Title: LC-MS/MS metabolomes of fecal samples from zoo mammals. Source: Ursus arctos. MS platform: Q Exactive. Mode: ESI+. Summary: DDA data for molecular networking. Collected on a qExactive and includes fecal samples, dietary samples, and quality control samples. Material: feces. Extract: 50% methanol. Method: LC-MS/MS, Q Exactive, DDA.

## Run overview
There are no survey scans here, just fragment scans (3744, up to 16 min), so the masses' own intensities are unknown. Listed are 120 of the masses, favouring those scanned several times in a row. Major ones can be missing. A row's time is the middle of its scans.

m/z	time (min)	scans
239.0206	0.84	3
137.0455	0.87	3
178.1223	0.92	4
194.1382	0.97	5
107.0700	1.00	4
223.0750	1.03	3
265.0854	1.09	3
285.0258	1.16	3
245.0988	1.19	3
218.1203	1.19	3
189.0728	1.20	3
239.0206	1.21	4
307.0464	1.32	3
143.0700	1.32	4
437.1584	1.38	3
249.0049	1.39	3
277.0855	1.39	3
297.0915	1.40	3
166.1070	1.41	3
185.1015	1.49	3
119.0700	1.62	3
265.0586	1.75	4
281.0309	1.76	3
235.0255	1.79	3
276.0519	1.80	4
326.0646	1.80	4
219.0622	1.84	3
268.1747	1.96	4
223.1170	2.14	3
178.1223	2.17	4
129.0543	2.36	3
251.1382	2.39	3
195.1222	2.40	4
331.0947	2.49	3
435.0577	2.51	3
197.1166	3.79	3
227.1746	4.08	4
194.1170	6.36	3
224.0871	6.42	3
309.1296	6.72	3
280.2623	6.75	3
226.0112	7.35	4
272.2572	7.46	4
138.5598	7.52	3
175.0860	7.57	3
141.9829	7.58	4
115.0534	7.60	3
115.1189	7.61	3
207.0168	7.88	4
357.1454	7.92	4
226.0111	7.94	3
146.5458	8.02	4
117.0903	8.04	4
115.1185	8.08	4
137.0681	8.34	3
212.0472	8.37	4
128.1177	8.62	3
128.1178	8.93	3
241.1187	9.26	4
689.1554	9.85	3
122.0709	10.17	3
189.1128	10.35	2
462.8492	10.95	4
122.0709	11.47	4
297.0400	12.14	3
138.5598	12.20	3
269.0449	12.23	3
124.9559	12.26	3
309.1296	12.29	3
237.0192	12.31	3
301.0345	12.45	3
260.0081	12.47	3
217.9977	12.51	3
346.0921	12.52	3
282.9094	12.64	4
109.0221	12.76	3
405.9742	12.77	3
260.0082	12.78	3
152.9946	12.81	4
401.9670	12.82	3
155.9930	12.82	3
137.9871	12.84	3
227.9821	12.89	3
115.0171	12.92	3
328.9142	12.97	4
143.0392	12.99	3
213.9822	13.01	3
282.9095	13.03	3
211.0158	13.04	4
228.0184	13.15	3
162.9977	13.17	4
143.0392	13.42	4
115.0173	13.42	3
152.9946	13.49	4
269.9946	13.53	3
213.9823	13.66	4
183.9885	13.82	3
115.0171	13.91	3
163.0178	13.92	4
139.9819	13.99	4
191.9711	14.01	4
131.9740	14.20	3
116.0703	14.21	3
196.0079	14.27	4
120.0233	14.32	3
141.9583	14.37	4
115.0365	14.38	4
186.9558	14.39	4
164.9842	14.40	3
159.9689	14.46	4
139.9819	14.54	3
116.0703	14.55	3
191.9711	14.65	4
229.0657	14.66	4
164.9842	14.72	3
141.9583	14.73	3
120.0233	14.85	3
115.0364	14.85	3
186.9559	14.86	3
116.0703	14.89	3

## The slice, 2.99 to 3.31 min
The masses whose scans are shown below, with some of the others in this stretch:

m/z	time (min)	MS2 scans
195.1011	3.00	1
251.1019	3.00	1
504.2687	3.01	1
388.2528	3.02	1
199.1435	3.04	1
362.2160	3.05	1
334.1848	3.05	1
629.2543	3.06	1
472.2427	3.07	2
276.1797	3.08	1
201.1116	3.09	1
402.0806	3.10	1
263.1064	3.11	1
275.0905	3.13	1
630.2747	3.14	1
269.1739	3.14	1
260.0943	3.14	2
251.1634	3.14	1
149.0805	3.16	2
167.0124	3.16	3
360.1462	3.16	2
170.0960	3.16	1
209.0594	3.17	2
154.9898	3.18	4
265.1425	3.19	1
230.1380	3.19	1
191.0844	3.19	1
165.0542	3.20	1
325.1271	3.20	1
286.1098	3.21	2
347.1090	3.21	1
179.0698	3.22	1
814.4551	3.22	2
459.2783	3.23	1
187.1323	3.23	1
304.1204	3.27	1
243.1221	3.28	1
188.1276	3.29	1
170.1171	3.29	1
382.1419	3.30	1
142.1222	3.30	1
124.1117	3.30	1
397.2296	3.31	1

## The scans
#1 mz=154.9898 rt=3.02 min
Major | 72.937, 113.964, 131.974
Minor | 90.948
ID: Likely inorganic or metal-containing ion. (p = 0.80)

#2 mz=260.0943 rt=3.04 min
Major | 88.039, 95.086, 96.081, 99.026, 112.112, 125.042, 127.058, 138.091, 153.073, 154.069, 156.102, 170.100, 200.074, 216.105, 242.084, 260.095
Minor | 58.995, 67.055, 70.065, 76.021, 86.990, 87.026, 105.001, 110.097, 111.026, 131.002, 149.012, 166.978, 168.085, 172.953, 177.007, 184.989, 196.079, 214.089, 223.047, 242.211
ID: Composition C11H18NO4S+; not identified further. (p = 0.99).
Assigned peaks: 58.995 C2H3S+ | 67.055 C5H7+ | 70.065 C4H8N+ | 76.021 C2H6NS+ | 86.990 C3H3OS+ | 87.026 C4H7S+ | 88.039 C3H6NO2+ | 95.086 C7H11+ | 96.081 C6H10N+ | 99.026 C5H7S+ | 105.001 C3H5O2S+ | 110.097 C7H12N+ | 111.026 C6H7S+ | 112.112 C7H14N+ | 125.042 C7H9S+ | 127.058 C7H11S+ | 138.091 C8H12NO+ | 153.073 C9H13S+ | 154.069 C8H12NS+ | 156.102 C8H14NO2+ | 168.085 C9H14NS+ | 170.100 C9H16NS+ | 196.079 C10H14NOS+ | 200.074 C9H14NO2S+ | 214.089 C10H16NO2S+ | 216.105 C10H18NO2S+ | 242.084 C11H16NO3S+ | 260.095 C11H18NO4S+ (precursor)

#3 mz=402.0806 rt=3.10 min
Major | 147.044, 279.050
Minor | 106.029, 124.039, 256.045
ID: Likely formula C19H15NO9 ([M+H]+, ion C19H16NO9+). (p = 0.97).
Assigned peaks: 106.029 C6H4NO+ | 124.039 C6H6NO2+ | 147.044 C9H7O2+ | 256.045 C10H10NO7+ | 279.050 C13H11O7+
Ranked candidates for C19H15NO9 [M+H]+: O=C(C=Cc1ccc(O)cc1)OC(C(=O)O)C(OC(=O)c1cccnc1)C(=O)O (in silico), p=0.21 | other, p=0.79

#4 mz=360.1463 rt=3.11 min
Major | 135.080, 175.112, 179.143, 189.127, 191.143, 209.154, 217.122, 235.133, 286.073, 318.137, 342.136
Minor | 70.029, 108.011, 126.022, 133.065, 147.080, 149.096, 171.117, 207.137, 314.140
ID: Likely formula C16H25NO6S ([M+H]+, ion C16H26NO6S+). (p = 0.80).
Assigned peaks: 70.029 C3H4NO+ | 108.011 C2H6NO2S+ | 126.022 C2H8NO3S+ | 133.065 C9H9O+ | 135.080 C9H11O+ | 147.080 C10H11O+ | 149.096 C10H13O+ | 171.117 C13H15+ | 175.112 C12H15O+ | 179.143 C12H19O+ | 189.127 C13H17O+ | 191.143 C13H19O+ | 207.137 C13H19O2+ | 209.154 C13H21O2+ | 217.122 C14H17O2+ | 235.133 C14H19O3+ | 286.073 C12H16NO5S+ | 318.137 C14H24NO5S+ | 342.136 C16H24NO5S+

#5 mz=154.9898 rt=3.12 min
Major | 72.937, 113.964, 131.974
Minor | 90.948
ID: Likely inorganic or metal-containing ion. (p = 0.80)

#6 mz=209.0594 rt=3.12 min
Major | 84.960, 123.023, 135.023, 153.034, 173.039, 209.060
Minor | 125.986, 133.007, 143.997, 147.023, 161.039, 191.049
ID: Reads as calcium adduct ion (CaC8H13N2O2+). A better scan would help confirm this. (p = 0.81)

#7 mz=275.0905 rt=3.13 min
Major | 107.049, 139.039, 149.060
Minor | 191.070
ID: Formula C15H14O5, ion [M+H]+. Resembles Afzelechin (Oc1ccc(C2Oc3cc(O)cc(O)c3CC2O)cc1) but not peak for peak; possibly an isomer. Compound class: Phenylpropanoids and polyketides > Flavonoids.
Assigned peaks: 107.049 C7H7O+ | 139.039 C7H7O3+ | 149.060 C9H9O2+ | 191.070 C11H11O3+

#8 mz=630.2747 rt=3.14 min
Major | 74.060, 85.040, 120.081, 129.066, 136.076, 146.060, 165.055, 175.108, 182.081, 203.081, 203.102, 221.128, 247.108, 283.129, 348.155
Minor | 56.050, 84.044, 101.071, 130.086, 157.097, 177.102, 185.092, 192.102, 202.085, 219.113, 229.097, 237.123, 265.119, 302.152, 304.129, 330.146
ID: Best ion formula, uncertain: C30H40N5O10+. (p = 0.70).
Assigned peaks: 56.050 C3H6N+ | 74.060 C3H8NO+ | 84.044 C4H6NO+ | 85.040 C3H5N2O+ | 101.071 C4H9N2O+ | 120.081 C8H10N+ | 129.066 C5H9N2O2+ | 130.086 C6H12NO2+ | 136.076 C8H10NO+ | 146.060 C9H8NO+ | 157.097 C7H13N2O2+ | 165.055 C9H9O3+ | 175.108 C7H15N2O3+ | 177.102 C10H13N2O+ | 182.081 C9H12NO3+ | 185.092 C8H13N2O3+ | 192.102 C11H14NO2+ | 203.081 C11H11N2O2+ | 203.102 C8H15N2O4+ | 219.113 C12H15N2O2+ | 221.128 C12H17N2O2+ | 229.097 C13H13N2O2+ | 237.123 C12H17N2O3+ | 247.108 C13H15N2O3+ | 265.119 C13H17N2O4+ | 283.129 C13H19N2O5+ | 304.129 C15H18N3O4+ | 330.146 C17H20N3O4+ | 348.155 C17H22N3O5+

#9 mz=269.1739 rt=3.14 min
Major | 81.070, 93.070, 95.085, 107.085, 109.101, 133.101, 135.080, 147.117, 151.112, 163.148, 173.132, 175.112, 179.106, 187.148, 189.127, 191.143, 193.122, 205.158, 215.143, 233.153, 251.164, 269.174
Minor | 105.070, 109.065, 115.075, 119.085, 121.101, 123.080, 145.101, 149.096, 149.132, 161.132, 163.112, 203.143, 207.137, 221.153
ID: Composition C15H25O4+; not identified further. (p = 1.00).
Assigned peaks: 81.070 C6H9+ | 93.070 C7H9+ | 95.085 C7H11+ | 105.070 C8H9+ | 107.085 C8H11+ | 109.065 C7H9O+ | 109.101 C8H13+ | 115.075 C6H11O2+ | 119.085 C9H11+ | 121.101 C9H13+ | 123.080 C8H11O+ | 133.101 C10H13+ | 135.080 C9H11O+ | 145.101 C11H13+ | 147.117 C11H15+ | 149.096 C10H13O+ | 149.132 C11H17+ | 151.112 C10H15O+ | 161.132 C12H17+ | 163.112 C11H15O+ | 163.148 C12H19+ | 173.132 C13H17+ | 175.112 C12H15O+ | 179.106 C11H15O2+ | 187.148 C14H19+ | 189.127 C13H17O+ | 191.143 C13H19O+ | 193.122 C12H17O2+ | 203.143 C14H19O+ | 205.158 C14H21O+ | 207.137 C13H19O2+ | 215.143 C15H19O+ | 221.153 C14H21O2+ | 233.153 C15H21O2+ | 251.164 C15H23O3+ | 269.174 C15H25O4+ (precursor)

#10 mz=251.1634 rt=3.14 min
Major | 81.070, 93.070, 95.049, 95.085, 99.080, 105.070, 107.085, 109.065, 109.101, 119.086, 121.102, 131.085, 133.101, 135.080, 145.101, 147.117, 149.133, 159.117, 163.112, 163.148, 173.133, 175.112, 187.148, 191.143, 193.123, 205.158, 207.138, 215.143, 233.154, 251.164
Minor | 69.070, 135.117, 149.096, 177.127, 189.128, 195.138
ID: Composition C15H23O3+; not identified further. (p = 1.00).
Assigned peaks: 69.070 C5H9+ | 81.070 C6H9+ | 93.070 C7H9+ | 95.049 C6H7O+ | 95.085 C7H11+ | 99.080 C6H11O+ | 105.070 C8H9+ | 107.085 C8H11+ | 109.065 C7H9O+ | 109.101 C8H13+ | 119.086 C9H11+ | 121.102 C9H13+ | 131.085 C10H11+ | 133.101 C10H13+ | 135.080 C9H11O+ | 135.117 C10H15+ | 145.101 C11H13+ | 147.117 C11H15+ | 149.096 C10H13O+ | 149.133 C11H17+ | 159.117 C12H15+ | 163.112 C11H15O+ | 163.148 C12H19+ | 173.133 C13H17+ | 175.112 C12H15O+ | 177.127 C12H17O+ | 187.148 C14H19+ | 189.128 C13H17O+ | 191.143 C13H19O+ | 193.123 C12H17O2+ | 195.138 C12H19O2+ | 205.158 C14H21O+ | 207.138 C13H19O2+ | 215.143 C15H19O+ | 233.154 C15H21O2+ | 251.164 C15H23O3+ (precursor)

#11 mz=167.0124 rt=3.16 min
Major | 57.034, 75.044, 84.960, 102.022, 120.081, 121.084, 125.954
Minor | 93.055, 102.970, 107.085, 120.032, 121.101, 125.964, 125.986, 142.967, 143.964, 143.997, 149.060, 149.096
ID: Reads as calcium adduct ion (CaC5H7N2O2+). A better scan would help confirm this. (p = 0.84)

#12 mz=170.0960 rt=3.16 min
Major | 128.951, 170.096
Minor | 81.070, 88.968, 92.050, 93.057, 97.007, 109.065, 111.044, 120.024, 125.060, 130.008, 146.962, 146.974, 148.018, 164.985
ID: Best ion formula, uncertain: C12H12N+.

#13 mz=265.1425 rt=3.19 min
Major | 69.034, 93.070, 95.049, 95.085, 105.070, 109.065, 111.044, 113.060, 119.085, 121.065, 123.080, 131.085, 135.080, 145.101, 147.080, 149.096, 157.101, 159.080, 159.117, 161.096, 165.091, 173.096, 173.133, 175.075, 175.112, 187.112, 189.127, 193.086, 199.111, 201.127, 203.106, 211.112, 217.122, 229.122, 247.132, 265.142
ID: Composition C15H21O4+; not identified further. (p = 1.00).
Assigned peaks: 69.034 C4H5O+ | 93.070 C7H9+ | 95.049 C6H7O+ | 95.085 C7H11+ | 105.070 C8H9+ | 109.065 C7H9O+ | 111.044 C6H7O2+ | 113.060 C6H9O2+ | 119.085 C9H11+ | 121.065 C8H9O+ | 123.080 C8H11O+ | 131.085 C10H11+ | 135.080 C9H11O+ | 145.101 C11H13+ | 147.080 C10H11O+ | 149.096 C10H13O+ | 157.101 C12H13+ | 159.080 C11H11O+ | 159.117 C12H15+ | 161.096 C11H13O+ | 165.091 C10H13O2+ | 173.096 C12H13O+ | 173.133 C13H17+ | 175.075 C11H11O2+ | 175.112 C12H15O+ | 187.112 C13H15O+ | 189.127 C13H17O+ | 193.086 C11H13O3+ | 199.111 C14H15O+ | 201.127 C14H17O+ | 203.106 C13H15O2+ | 211.112 C15H15O+ | 217.122 C14H17O2+ | 229.122 C15H17O2+ | 247.132 C15H19O3+ | 265.142 C15H21O4+ (precursor)

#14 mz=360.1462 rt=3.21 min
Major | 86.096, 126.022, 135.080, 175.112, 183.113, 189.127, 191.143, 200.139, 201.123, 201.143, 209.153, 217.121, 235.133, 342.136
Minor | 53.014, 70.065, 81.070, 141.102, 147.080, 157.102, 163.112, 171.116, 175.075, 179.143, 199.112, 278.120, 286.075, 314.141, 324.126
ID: Likely formula C16H25NO6S ([M+H]+, ion C16H26NO6S+). (p = 0.76).
Assigned peaks: 70.065 C4H8N+ | 81.070 C6H9+ | 86.096 C5H12N+ | 126.022 C2H8NO3S+ | 135.080 C9H11O+ | 147.080 C10H11O+ | 157.102 C12H13+ | 163.112 C11H15O+ | 171.116 C13H15+ | 175.075 C11H11O2+ | 175.112 C12H15O+ | 179.143 C12H19O+ | 189.127 C13H17O+ | 191.143 C13H19O+ | 199.112 C14H15O+ | 209.153 C13H21O2+ | 217.121 C14H17O2+ | 235.133 C14H19O3+ | 278.120 C15H20NO2S+ | 286.075 C12H16NO5S+ | 314.141 C15H24NO4S+ | 324.126 C16H22NO4S+ | 342.136 C16H24NO5S+

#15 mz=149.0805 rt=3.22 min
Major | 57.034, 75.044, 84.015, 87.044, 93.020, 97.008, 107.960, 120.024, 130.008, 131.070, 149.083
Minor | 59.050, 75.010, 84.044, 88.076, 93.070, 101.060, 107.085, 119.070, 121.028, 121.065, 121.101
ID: Composition C6H13O4+; not identified further. (p = 0.99).
Assigned peaks: 57.034 C3H5O+ | 59.050 C3H7O+ | 75.044 C3H7O2+ | 87.044 C4H7O2+ | 101.060 C5H9O2+ | 119.070 C5H11O3+ | 131.070 C6H11O3+

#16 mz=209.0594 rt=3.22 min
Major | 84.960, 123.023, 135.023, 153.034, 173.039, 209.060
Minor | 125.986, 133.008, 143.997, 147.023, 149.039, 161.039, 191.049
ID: Reads as calcium adduct ion (CaC8H13N2O2+). A better scan would help confirm this. (p = 0.81)

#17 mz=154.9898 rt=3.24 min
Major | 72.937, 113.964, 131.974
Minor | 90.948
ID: Likely inorganic or metal-containing ion. (p = 0.80)

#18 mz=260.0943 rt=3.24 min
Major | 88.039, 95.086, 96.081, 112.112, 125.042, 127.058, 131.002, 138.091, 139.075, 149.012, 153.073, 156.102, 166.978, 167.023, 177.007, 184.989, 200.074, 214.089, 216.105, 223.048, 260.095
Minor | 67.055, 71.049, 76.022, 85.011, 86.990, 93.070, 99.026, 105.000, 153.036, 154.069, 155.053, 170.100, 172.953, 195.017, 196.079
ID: Likely formula C11H17NO4S ([M+H]+, ion C11H18NO4S+). (p = 0.90).
Assigned peaks: 67.055 C5H7+ | 71.049 C4H7O+ | 76.022 C2H6NS+ | 85.011 C4H5S+ | 86.990 C3H3OS+ | 88.039 C3H6NO2+ | 93.070 C7H9+ | 95.086 C7H11+ | 96.081 C6H10N+ | 99.026 C5H7S+ | 105.000 C3H5O2S+ | 112.112 C7H14N+ | 125.042 C7H9S+ | 127.058 C7H11S+ | 138.091 C8H12NO+ | 139.075 C8H11O2+ | 153.036 C8H9OS+ | 153.073 C9H13S+ | 154.069 C8H12NS+ | 155.053 C8H11OS+ | 156.102 C8H14NO2+ | 170.100 C9H16NS+ | 196.079 C10H14NOS+ | 200.074 C9H14NO2S+ | 214.089 C10H16NO2S+ | 216.105 C10H18NO2S+ | 260.095 C11H18NO4S+ (precursor)

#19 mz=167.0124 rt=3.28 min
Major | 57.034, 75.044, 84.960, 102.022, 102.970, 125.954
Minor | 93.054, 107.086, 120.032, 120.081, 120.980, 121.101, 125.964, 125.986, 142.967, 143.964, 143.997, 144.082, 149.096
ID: Likely inorganic or metal-containing ion. A better scan would help confirm this. (p = 0.78)

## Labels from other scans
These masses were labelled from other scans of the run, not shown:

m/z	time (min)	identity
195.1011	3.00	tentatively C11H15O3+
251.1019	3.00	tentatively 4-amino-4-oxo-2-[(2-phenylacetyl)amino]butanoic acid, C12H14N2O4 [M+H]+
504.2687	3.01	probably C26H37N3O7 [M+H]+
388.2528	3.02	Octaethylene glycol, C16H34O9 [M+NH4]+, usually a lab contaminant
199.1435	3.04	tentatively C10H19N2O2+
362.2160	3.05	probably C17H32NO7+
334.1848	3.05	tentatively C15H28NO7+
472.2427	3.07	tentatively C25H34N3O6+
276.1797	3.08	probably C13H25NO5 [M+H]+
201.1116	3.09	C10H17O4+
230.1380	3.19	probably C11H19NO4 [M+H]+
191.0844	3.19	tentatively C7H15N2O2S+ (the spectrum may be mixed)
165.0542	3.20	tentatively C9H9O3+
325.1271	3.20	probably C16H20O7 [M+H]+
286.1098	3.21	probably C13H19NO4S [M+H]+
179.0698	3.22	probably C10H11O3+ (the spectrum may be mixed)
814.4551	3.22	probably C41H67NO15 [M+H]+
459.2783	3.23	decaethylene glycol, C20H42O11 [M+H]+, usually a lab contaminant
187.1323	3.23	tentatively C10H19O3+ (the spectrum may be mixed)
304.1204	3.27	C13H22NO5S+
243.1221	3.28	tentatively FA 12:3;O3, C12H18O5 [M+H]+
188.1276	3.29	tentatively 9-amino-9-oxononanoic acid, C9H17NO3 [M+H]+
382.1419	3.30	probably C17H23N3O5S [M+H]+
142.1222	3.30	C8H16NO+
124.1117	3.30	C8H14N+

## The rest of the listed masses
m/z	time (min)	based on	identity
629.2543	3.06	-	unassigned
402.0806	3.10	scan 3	probably C19H15NO9 [M+H]+
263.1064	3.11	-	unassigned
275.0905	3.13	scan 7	tentatively Afzelechin or an isomer, C15H14O5 [M+H]+
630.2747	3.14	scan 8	tentatively C30H40N5O10+
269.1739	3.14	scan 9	C15H25O4+
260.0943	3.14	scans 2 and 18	probably C11H17NO4S [M+H]+
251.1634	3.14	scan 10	C15H23O3+
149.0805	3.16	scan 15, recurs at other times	C6H13O4+ (perhaps background, or a peak's tail)
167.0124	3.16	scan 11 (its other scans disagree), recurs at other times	probably a calcium adduct ion (perhaps background, or a peak's tail)
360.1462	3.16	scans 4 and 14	probably C16H25NO6S [M+H]+
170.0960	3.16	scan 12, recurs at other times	tentatively C12H12N+ (perhaps background, or a peak's tail)
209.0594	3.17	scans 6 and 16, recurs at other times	probably a calcium adduct ion (perhaps background, or a peak's tail)
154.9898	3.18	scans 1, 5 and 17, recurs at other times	probably an inorganic or metal-containing ion (perhaps background, or a peak's tail)
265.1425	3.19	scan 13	C15H21O4+
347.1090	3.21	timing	probably [M+Na]+ of the molecule that gives 325.1271 (C16H20O7)
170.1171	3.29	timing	probably [M+H-H2O]+ of the molecule that gives 188.1276 (tentatively 9-amino-9-oxononanoic acid)
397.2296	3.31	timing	probably [2M+Na]+ of the molecule that gives 188.1276 (tentatively 9-amino-9-oxononanoic acid)

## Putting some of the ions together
- At 3.20 min, 2 masses probably come from one molecule, C16H20O7: 325.1271 [M+H]+ and 347.1090 [M+Na]+.
- At 3.29 min, 3 masses probably come from one molecule, tentatively 9-amino-9-oxononanoic acid (C9H17NO3): 188.1276 [M+H]+, 170.1171 [M+H-H2O]+ and 397.2296 [2M+Na]+.